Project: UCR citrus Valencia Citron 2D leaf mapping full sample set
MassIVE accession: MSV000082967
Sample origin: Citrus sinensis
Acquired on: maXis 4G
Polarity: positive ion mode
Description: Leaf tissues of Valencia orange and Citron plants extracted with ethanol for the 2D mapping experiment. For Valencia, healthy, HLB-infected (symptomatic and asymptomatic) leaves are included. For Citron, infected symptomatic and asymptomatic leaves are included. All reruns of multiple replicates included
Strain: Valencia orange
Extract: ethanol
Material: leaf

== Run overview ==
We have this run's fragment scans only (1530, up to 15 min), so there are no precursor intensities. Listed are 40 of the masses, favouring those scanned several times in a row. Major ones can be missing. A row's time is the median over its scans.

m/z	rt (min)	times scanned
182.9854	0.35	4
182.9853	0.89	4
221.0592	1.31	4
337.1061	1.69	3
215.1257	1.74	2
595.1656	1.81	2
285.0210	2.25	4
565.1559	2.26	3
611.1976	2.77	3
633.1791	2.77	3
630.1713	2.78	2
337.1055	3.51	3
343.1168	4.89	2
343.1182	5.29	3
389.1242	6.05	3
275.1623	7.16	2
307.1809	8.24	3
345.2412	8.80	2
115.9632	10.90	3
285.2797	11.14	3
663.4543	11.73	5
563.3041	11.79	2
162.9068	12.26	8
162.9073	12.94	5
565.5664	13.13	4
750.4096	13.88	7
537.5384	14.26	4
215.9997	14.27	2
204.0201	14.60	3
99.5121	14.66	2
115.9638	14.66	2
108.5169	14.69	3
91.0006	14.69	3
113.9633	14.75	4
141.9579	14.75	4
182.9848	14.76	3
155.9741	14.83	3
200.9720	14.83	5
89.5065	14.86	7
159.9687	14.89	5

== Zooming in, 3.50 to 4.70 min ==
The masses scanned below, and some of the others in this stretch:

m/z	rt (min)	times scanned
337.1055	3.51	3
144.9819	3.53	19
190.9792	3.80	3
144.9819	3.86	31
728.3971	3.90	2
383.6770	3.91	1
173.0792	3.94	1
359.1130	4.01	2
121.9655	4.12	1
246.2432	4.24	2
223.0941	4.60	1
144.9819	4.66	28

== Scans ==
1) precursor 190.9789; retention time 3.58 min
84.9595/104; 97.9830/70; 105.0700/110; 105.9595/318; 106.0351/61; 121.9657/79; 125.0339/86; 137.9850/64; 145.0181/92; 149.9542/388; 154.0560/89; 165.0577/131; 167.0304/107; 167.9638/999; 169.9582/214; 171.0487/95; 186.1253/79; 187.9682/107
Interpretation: Reads as inorganic or metal-containing ion. A better scan would help confirm this. Confidence 0.76.

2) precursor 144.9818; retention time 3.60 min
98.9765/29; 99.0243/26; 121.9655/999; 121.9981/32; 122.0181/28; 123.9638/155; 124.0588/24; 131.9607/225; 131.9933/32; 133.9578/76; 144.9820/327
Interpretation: Reads as inorganic or metal-containing ion. Confidence 0.80.

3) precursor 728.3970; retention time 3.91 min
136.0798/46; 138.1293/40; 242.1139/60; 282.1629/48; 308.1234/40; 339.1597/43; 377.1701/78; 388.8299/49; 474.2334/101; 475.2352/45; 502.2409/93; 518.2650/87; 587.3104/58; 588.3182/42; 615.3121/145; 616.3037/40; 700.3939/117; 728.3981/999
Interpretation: Best ion formula, uncertain: C36H54N7O9+. Confidence 0.63.

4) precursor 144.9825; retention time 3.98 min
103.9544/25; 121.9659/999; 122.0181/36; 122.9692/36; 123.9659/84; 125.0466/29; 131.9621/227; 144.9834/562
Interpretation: Reads as inorganic or metal-containing ion. Confidence 0.80.

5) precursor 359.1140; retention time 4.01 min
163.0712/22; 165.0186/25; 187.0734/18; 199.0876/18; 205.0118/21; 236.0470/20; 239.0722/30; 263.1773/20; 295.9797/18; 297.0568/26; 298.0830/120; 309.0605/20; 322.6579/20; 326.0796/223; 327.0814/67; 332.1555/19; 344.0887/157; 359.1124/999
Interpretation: Likely formula C19H18O7 ([M+H]+, ion C19H19O7+). Confidence 0.80. Likely class: Flavonoids.
Peak assignments: 165.0186 C8H5O4+ (loss of C11H14O3) | 187.0734 C12H11O2+ (loss of C7H8O5) | 359.1124 C19H19O7+ (precursor)

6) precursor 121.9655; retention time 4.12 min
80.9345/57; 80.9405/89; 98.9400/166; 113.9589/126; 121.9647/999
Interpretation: Reads as inorganic or metal-containing ion. Confidence 0.80.

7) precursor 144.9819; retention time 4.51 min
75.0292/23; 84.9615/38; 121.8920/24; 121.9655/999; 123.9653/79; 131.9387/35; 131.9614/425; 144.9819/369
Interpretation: Reads as inorganic or metal-containing ion. Confidence 0.80.

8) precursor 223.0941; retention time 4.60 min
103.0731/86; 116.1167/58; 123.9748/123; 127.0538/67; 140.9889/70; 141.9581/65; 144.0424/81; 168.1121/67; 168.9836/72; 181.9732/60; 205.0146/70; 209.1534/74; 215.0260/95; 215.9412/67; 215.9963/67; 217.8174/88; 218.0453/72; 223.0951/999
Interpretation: Ion formula C10H16NaO4+; adduct and structure open. Another ion of the same compound would help confirm this.

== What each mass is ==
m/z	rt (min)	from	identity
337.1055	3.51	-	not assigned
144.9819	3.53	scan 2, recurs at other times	probably an inorganic or metal-containing ion (perhaps background, or a peak's tail)
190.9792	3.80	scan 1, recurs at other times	probably an inorganic or metal-containing ion (perhaps background, or a peak's tail)
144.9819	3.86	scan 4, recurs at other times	probably an inorganic or metal-containing ion (perhaps background, or a peak's tail)
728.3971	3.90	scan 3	tentatively C36H54N7O9+
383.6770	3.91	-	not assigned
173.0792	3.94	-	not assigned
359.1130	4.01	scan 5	probably C19H18O7 [M+H]+
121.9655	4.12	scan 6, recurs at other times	probably an inorganic or metal-containing ion (perhaps background, or a peak's tail)
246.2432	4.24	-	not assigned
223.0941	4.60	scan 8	probably C10H16NaO4+
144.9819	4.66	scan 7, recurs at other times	probably an inorganic or metal-containing ion (perhaps background, or a peak's tail)